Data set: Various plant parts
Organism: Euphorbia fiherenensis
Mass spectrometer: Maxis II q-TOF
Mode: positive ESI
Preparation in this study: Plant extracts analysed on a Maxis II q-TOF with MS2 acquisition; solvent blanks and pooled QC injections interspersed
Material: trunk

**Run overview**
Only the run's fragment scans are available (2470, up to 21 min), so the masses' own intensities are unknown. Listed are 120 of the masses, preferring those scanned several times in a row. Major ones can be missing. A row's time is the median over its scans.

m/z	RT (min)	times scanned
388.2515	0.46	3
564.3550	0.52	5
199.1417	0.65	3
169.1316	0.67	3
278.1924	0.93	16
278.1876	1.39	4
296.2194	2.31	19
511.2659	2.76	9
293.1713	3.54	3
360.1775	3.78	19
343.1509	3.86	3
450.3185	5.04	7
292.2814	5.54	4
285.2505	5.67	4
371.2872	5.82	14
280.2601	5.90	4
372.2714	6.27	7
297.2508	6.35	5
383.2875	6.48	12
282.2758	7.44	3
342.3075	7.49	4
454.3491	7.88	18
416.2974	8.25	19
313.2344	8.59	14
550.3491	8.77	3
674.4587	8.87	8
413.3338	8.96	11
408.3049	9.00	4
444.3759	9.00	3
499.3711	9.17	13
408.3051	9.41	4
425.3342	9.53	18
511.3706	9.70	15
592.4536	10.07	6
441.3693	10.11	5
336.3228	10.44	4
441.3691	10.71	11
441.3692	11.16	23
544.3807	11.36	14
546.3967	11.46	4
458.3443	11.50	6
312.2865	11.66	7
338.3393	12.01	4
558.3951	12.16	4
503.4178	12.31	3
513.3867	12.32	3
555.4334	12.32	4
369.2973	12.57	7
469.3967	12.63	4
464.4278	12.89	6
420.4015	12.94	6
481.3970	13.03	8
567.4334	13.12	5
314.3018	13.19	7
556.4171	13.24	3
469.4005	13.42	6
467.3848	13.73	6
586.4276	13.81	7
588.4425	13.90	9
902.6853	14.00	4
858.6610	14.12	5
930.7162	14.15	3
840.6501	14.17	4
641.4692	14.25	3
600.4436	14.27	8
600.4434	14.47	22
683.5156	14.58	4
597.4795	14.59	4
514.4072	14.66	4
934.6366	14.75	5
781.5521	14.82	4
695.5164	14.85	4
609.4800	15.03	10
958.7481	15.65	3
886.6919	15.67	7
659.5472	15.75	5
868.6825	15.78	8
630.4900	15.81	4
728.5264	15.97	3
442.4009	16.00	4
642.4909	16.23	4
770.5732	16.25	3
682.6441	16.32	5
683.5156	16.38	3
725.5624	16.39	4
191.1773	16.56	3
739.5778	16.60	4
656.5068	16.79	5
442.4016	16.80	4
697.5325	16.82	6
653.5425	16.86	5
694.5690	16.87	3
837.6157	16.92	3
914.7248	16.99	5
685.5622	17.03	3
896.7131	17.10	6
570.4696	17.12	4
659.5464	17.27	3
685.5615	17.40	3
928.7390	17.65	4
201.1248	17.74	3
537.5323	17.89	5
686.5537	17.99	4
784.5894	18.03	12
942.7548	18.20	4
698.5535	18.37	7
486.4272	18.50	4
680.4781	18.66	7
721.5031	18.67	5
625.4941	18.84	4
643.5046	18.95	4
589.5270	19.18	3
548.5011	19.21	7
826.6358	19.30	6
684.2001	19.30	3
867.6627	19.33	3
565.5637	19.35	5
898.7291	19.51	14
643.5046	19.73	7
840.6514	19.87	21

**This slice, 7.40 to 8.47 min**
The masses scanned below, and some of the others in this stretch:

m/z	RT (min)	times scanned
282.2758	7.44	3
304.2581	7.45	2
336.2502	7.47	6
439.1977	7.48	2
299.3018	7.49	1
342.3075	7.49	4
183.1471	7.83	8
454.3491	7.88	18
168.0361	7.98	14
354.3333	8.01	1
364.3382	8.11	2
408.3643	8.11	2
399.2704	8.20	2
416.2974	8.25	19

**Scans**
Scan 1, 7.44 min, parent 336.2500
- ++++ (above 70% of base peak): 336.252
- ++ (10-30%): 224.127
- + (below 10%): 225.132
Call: Composition C20H34NO3+; not identified further.
Peak formulas, by exact mass:
m/z 224.127 C12H18NO3+ loss of C8H16
m/z 336.252 precursor

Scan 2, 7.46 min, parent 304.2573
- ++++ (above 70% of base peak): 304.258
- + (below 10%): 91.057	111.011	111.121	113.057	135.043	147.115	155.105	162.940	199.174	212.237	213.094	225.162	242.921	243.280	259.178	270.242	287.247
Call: Best ion formula, uncertain: C18H35NNaO+. This ion alone may not settle the call.

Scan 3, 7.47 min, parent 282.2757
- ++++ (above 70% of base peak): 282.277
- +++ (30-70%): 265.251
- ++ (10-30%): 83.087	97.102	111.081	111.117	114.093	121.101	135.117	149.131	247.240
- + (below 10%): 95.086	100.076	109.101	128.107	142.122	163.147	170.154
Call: A weak lead: FA 18:1 amide, C18H35NO, [M+H]+.
Peak formulas, by exact mass:
m/z 83.087 C6H11+ loss of C12H25NO
m/z 95.086 C7H11+ loss of C11H25NO
m/z 97.102 C7H13+ loss of C11H23NO
m/z 100.076 C5H10NO+ loss of C13H26
m/z 109.101 C8H13+ loss of C10H23NO
m/z 111.081 C7H11O+ loss of C11H25N
m/z 111.117 C8H15+ loss of C10H21NO
m/z 114.093 C6H12NO+ loss of C12H24
m/z 121.101 C9H13+
m/z 128.107 C7H14NO+ loss of C11H22
m/z 135.117 C10H15+
m/z 142.122 C8H16NO+ loss of C10H20
m/z 149.131 C11H17+
m/z 170.154 C10H20NO+ loss of C8H16
m/z 247.240 C18H31+ loss of H2O + NH3
m/z 265.251 C18H33O+ loss of NH3
m/z 282.277 precursor

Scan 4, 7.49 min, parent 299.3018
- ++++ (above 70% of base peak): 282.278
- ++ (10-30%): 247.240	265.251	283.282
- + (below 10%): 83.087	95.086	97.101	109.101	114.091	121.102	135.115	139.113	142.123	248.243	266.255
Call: Comes out with scan 3, and together they fit one molecule, C18H35NO, as [M+H]+ there and [M+NH4]+ here. So this ion is probably C18H39N2O+.
Peak formulas, by exact mass:
m/z 83.087 C6H11+
m/z 95.086 C7H11+
m/z 97.101 C7H13+
m/z 109.101 C8H13+
m/z 114.091 C6H12NO+ loss of C12H27N
m/z 121.102 C9H13+
m/z 135.115 C10H15+
m/z 142.123 C8H16NO+ loss of C10H23N
m/z 282.278 C18H36NO+ loss of NH3

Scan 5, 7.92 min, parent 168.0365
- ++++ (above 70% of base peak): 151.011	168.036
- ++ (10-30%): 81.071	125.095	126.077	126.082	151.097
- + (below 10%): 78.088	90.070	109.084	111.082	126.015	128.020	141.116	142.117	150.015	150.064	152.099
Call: No annotation.

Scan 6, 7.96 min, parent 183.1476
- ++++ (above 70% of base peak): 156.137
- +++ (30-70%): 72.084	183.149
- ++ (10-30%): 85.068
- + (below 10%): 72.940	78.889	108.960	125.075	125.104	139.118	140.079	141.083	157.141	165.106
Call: Likely formula C10H18N2O ([M+H]+, ion C10H19N2O+). A better scan would help confirm this.
Peak formulas, by exact mass:
m/z 156.137 C9H18NO+ loss of HCN
m/z 183.149 precursor

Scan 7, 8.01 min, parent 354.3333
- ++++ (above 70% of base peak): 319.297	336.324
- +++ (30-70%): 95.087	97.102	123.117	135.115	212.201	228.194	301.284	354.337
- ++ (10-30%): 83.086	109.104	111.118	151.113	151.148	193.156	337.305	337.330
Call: Best ion formula, uncertain: C22H44NO2+.
Peak formulas, by exact mass:
m/z 83.086 C6H11+
m/z 95.087 C7H11+
m/z 97.102 C7H13+
m/z 111.118 C8H15+
m/z 123.117 C9H15+
m/z 135.115 C10H15+
m/z 151.113 C10H15O+
m/z 151.148 C11H19+
m/z 193.156 C13H21O+
m/z 212.201 C13H26NO+ loss of C9H18O
m/z 228.194 C13H26NO2+ loss of C9H18
m/z 319.297 C22H39O+ loss of H2O + NH3
m/z 336.324 C22H42NO+ loss of H2O
m/z 354.337 precursor

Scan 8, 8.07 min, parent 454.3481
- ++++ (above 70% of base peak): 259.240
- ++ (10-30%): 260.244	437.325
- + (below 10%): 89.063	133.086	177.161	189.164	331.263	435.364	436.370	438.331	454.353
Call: Likely formula C26H44O5 ([M+NH4]+, ion C26H48NO5+). Likely class: Prenol lipids.
Structure candidates for C26H44O5 [M+NH4]+, most likely first:
CC(C)C1=CC2CCC3C(C)(C(=O)OCCOCCOCCO)CCCC3(C)C2CC1 (in silico): 0.10
none of these: 0.90
Peak formulas, by exact mass:
m/z 189.164 C14H21+
m/z 259.240 C19H31+ loss of C7H17NO5
m/z 437.325 C26H45O5+ loss of NH3
m/z 454.353 precursor

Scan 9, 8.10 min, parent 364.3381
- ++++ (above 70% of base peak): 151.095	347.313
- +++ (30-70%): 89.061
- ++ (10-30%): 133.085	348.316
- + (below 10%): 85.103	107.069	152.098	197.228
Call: Likely formula C20H42O4 ([M+NH4]+, ion C20H46NO4+). Likely class: Organooxygen compounds.
Structure candidates for C20H42O4 [M+NH4]+, most likely first:
2-[2-(2-tetradecoxyethoxy)ethoxy]ethanol, CCCCCCCCCCCCCCOCCOCCOCCO: 0.47
none of these: 0.53
Peak formulas, by exact mass:
m/z 85.103 C6H13+
m/z 107.069 C4H11O3+
m/z 151.095 C6H15O4+
m/z 197.228 C14H29+
m/z 347.313 C20H43O4+ loss of NH3

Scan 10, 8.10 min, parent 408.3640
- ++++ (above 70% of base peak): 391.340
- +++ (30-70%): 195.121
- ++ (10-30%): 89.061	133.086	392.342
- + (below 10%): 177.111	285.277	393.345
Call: Tentatively 2-[2-[2-(2-tetradecoxyethoxy)ethoxy]ethoxy]ethanol, CCCCCCCCCCCCCCOCCOCCOCCOCCO or a related isomer (C22H46O5, [M+NH4]+). Likely class: Organooxygen compounds.
Peak formulas, by exact mass:
m/z 195.121 C8H19O5+
m/z 391.340 C22H47O5+ loss of NH3

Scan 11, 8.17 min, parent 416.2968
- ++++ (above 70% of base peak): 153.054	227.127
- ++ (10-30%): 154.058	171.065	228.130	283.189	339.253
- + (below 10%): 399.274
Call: Likely formula C22H38O6 ([M+NH4]+, ion C22H42NO6+).
Peak formulas, by exact mass:
m/z 153.054 C8H9O3+
m/z 171.065 C8H11O4+
m/z 227.127 C12H19O4+ loss of C10H23NO2
m/z 283.189 C16H27O4+ loss of C6H15NO2
m/z 339.253 C20H35O4+ loss of C2H7NO2
m/z 399.274 C22H39O6+ loss of NH3

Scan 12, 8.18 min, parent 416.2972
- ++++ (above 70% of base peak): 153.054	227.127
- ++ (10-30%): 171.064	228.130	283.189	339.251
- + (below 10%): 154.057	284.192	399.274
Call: Likely formula C22H38O6 ([M+NH4]+, ion C22H42NO6+).
Peak formulas, by exact mass:
m/z 153.054 C8H9O3+
m/z 171.064 C8H11O4+
m/z 227.127 C12H19O4+ loss of C10H23NO2
m/z 283.189 C16H27O4+ loss of C6H15NO2
m/z 339.251 C20H35O4+ loss of C2H7NO2
m/z 399.274 C22H39O6+ loss of NH3

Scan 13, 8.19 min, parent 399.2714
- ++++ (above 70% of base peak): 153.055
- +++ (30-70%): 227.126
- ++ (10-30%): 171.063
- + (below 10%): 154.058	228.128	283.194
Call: Comes out with scan 11, and together they fit one molecule, C22H38O6, as [M+NH4]+ there and [M+H]+ here. That would make the ion C22H39O6+.
Peak formulas, by exact mass:
m/z 153.055 C8H9O3+
m/z 171.063 C8H11O4+
m/z 227.126 C12H19O4+ loss of C10H20O2

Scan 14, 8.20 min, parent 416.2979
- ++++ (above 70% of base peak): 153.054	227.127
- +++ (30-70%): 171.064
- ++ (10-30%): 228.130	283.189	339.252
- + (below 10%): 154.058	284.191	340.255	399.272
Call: Likely formula C22H38O6 ([M+NH4]+, ion C22H42NO6+).
Peak formulas, by exact mass:
m/z 153.054 C8H9O3+
m/z 171.064 C8H11O4+
m/z 227.127 C12H19O4+ loss of C10H23NO2
m/z 283.189 C16H27O4+ loss of C6H15NO2
m/z 339.252 C20H35O4+ loss of C2H7NO2
m/z 399.272 C22H39O6+ loss of NH3

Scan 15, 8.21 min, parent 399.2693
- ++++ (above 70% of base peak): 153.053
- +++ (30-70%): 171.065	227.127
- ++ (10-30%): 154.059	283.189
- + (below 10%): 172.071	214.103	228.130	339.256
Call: Comes out with scan 11, and together they fit one molecule, C22H38O6, as [M+NH4]+ there and [M+H]+ here. So this ion is probably C22H39O6+.
Peak formulas, by exact mass:
m/z 153.053 C8H9O3+
m/z 171.065 C8H11O4+
m/z 227.127 C12H19O4+ loss of C10H20O2
m/z 283.189 C16H27O4+ loss of C6H12O2
m/z 339.256 C20H35O4+ loss of C2H4O2

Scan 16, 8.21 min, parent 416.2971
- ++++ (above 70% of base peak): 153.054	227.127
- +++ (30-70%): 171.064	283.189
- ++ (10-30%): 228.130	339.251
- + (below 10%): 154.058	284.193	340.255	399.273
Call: Likely formula C22H38O6 ([M+NH4]+, ion C22H42NO6+).
Peak formulas, by exact mass:
m/z 153.054 C8H9O3+
m/z 171.064 C8H11O4+
m/z 227.127 C12H19O4+ loss of C10H23NO2
m/z 283.189 C16H27O4+ loss of C6H15NO2
m/z 339.251 C20H35O4+ loss of C2H7NO2
m/z 399.273 C22H39O6+ loss of NH3

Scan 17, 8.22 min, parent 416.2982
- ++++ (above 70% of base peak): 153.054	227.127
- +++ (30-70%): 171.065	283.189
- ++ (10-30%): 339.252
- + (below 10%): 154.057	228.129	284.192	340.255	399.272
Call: Likely formula C22H38O6 ([M+NH4]+, ion C22H42NO6+).
Peak formulas, by exact mass:
m/z 153.054 C8H9O3+
m/z 171.065 C8H11O4+
m/z 227.127 C12H19O4+ loss of C10H23NO2
m/z 283.189 C16H27O4+ loss of C6H15NO2
m/z 339.252 C20H35O4+ loss of C2H7NO2
m/z 399.272 C22H39O6+ loss of NH3

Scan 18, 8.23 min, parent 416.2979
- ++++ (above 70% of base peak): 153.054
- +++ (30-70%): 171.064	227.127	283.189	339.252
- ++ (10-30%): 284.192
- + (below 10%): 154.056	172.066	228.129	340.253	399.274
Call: Likely formula C22H38O6 ([M+NH4]+, ion C22H42NO6+).
Peak formulas, by exact mass:
m/z 153.054 C8H9O3+
m/z 171.064 C8H11O4+
m/z 227.127 C12H19O4+ loss of C10H23NO2
m/z 283.189 C16H27O4+ loss of C6H15NO2
m/z 339.252 C20H35O4+ loss of C2H7NO2
m/z 399.274 C22H39O6+ loss of NH3

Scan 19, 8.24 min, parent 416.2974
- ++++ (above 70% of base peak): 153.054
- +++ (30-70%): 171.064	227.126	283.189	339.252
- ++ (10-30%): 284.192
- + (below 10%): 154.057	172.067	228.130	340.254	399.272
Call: Likely formula C22H38O6 ([M+NH4]+, ion C22H42NO6+).
Peak formulas, by exact mass:
m/z 153.054 C8H9O3+
m/z 171.064 C8H11O4+
m/z 227.126 C12H19O4+ loss of C10H23NO2
m/z 283.189 C16H27O4+ loss of C6H15NO2
m/z 339.252 C20H35O4+ loss of C2H7NO2
m/z 399.272 C22H39O6+ loss of NH3

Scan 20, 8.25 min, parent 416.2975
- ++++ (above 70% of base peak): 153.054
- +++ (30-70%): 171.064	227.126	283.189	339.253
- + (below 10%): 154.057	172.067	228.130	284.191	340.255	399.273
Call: Likely formula C22H38O6 ([M+NH4]+, ion C22H42NO6+).
Peak formulas, by exact mass:
m/z 153.054 C8H9O3+
m/z 171.064 C8H11O4+
m/z 227.126 C12H19O4+ loss of C10H23NO2
m/z 283.189 C16H27O4+ loss of C6H15NO2
m/z 339.253 C20H35O4+ loss of C2H7NO2
m/z 399.273 C22H39O6+ loss of NH3

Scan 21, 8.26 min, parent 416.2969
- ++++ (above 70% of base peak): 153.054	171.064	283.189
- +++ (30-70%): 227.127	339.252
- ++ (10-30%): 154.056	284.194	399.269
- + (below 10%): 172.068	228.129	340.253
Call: Likely formula C22H38O6 ([M+NH4]+, ion C22H42NO6+).
Peak formulas, by exact mass:
m/z 153.054 C8H9O3+
m/z 171.064 C8H11O4+
m/z 227.127 C12H19O4+ loss of C10H23NO2
m/z 283.189 C16H27O4+ loss of C6H15NO2
m/z 339.252 C20H35O4+ loss of C2H7NO2
m/z 399.269 C22H39O6+ loss of NH3

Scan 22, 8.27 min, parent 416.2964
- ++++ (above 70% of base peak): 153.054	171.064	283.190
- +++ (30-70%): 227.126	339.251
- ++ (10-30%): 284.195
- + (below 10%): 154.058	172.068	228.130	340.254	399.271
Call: Likely formula C22H38O6 ([M+NH4]+, ion C22H42NO6+).
Peak formulas, by exact mass:
m/z 153.054 C8H9O3+
m/z 171.064 C8H11O4+
m/z 227.126 C12H19O4+ loss of C10H23NO2
m/z 283.190 C16H27O4+ loss of C6H15NO2
m/z 339.251 C20H35O4+ loss of C2H7NO2
m/z 399.271 C22H39O6+ loss of NH3

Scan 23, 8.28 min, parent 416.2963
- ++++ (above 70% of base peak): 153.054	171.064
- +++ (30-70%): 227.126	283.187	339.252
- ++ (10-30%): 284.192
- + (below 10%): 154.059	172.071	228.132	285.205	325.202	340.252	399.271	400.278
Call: Likely formula C22H38O6 ([M+NH4]+, ion C22H42NO6+).
Peak formulas, by exact mass:
m/z 153.054 C8H9O3+
m/z 171.064 C8H11O4+
m/z 227.126 C12H19O4+ loss of C10H23NO2
m/z 283.187 C16H27O4+ loss of C6H15NO2
m/z 285.205 C16H29O4+ loss of C6H13NO2
m/z 339.252 C20H35O4+ loss of C2H7NO2
m/z 399.271 C22H39O6+ loss of NH3

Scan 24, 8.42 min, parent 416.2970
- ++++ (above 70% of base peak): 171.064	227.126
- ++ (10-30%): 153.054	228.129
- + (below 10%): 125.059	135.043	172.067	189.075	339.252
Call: Composition C22H42NO6+; not identified further. Likely class: Carboxylic acids and derivatives. A better scan would help confirm this.
Peak formulas, by exact mass:
m/z 125.059 C7H9O2+
m/z 135.043 C8H7O2+
m/z 153.054 C8H9O3+
m/z 171.064 C8H11O4+
m/z 189.075 C8H13O5+
m/z 227.126 C12H19O4+ loss of C10H23NO2
m/z 339.252 C20H35O4+ loss of C2H7NO2

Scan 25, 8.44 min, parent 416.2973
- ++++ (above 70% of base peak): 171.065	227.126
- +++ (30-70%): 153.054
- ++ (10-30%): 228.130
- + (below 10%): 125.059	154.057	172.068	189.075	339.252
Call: Composition C22H42NO6+; not identified further. Likely class: Carboxylic acids and derivatives. A better scan would help confirm this.
Peak formulas, by exact mass:
m/z 125.059 C7H9O2+
m/z 153.054 C8H9O3+
m/z 171.065 C8H11O4+
m/z 189.075 C8H13O5+
m/z 227.126 C12H19O4+ loss of C10H23NO2
m/z 339.252 C20H35O4+ loss of C2H7NO2

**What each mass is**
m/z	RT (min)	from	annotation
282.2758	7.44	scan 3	tentatively FA 18:1 amide, C18H35NO [M+H]+, usually a lab contaminant
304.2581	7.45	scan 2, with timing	probably [M+Na]+ of the molecule that gives 282.2758 (tentatively FA 18:1 amide), usually a lab contaminant
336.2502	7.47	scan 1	C20H34NO3+
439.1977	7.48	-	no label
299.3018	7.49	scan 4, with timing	probably [M+NH4]+ of the molecule that gives 282.2758 (tentatively FA 18:1 amide), usually a lab contaminant
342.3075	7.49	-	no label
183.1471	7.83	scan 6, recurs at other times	probably C10H18N2O [M+H]+ (perhaps background, or a peak's tail)
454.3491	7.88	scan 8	probably C26H44O5 [M+NH4]+
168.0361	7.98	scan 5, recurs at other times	no label (perhaps background, or a peak's tail)
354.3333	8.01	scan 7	tentatively C22H44NO2+
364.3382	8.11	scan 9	probably C20H42O4 [M+NH4]+
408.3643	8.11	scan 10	tentatively 2-[2-[2-(2-tetradecoxyethoxy)ethoxy]ethoxy]ethanol or an isomer, C22H46O5 [M+NH4]+, usually a lab contaminant
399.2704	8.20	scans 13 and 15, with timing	probably [M+H]+ of the molecule that gives 416.2974 (C22H38O6)
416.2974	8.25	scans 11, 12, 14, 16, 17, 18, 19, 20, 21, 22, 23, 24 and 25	probably C22H38O6 [M+NH4]+

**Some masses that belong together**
- At 7.44 min, 3 masses probably come from one molecule, tentatively FA 18:1 amide (C18H35NO), usually a lab contaminant: 282.2758 [M+H]+, 304.2581 [M+Na]+ and 299.3018 [M+NH4]+.
- At 8.25 min, 2 masses probably come from one molecule, C22H38O6: 416.2974 [M+NH4]+ and 399.2704 [M+H]+.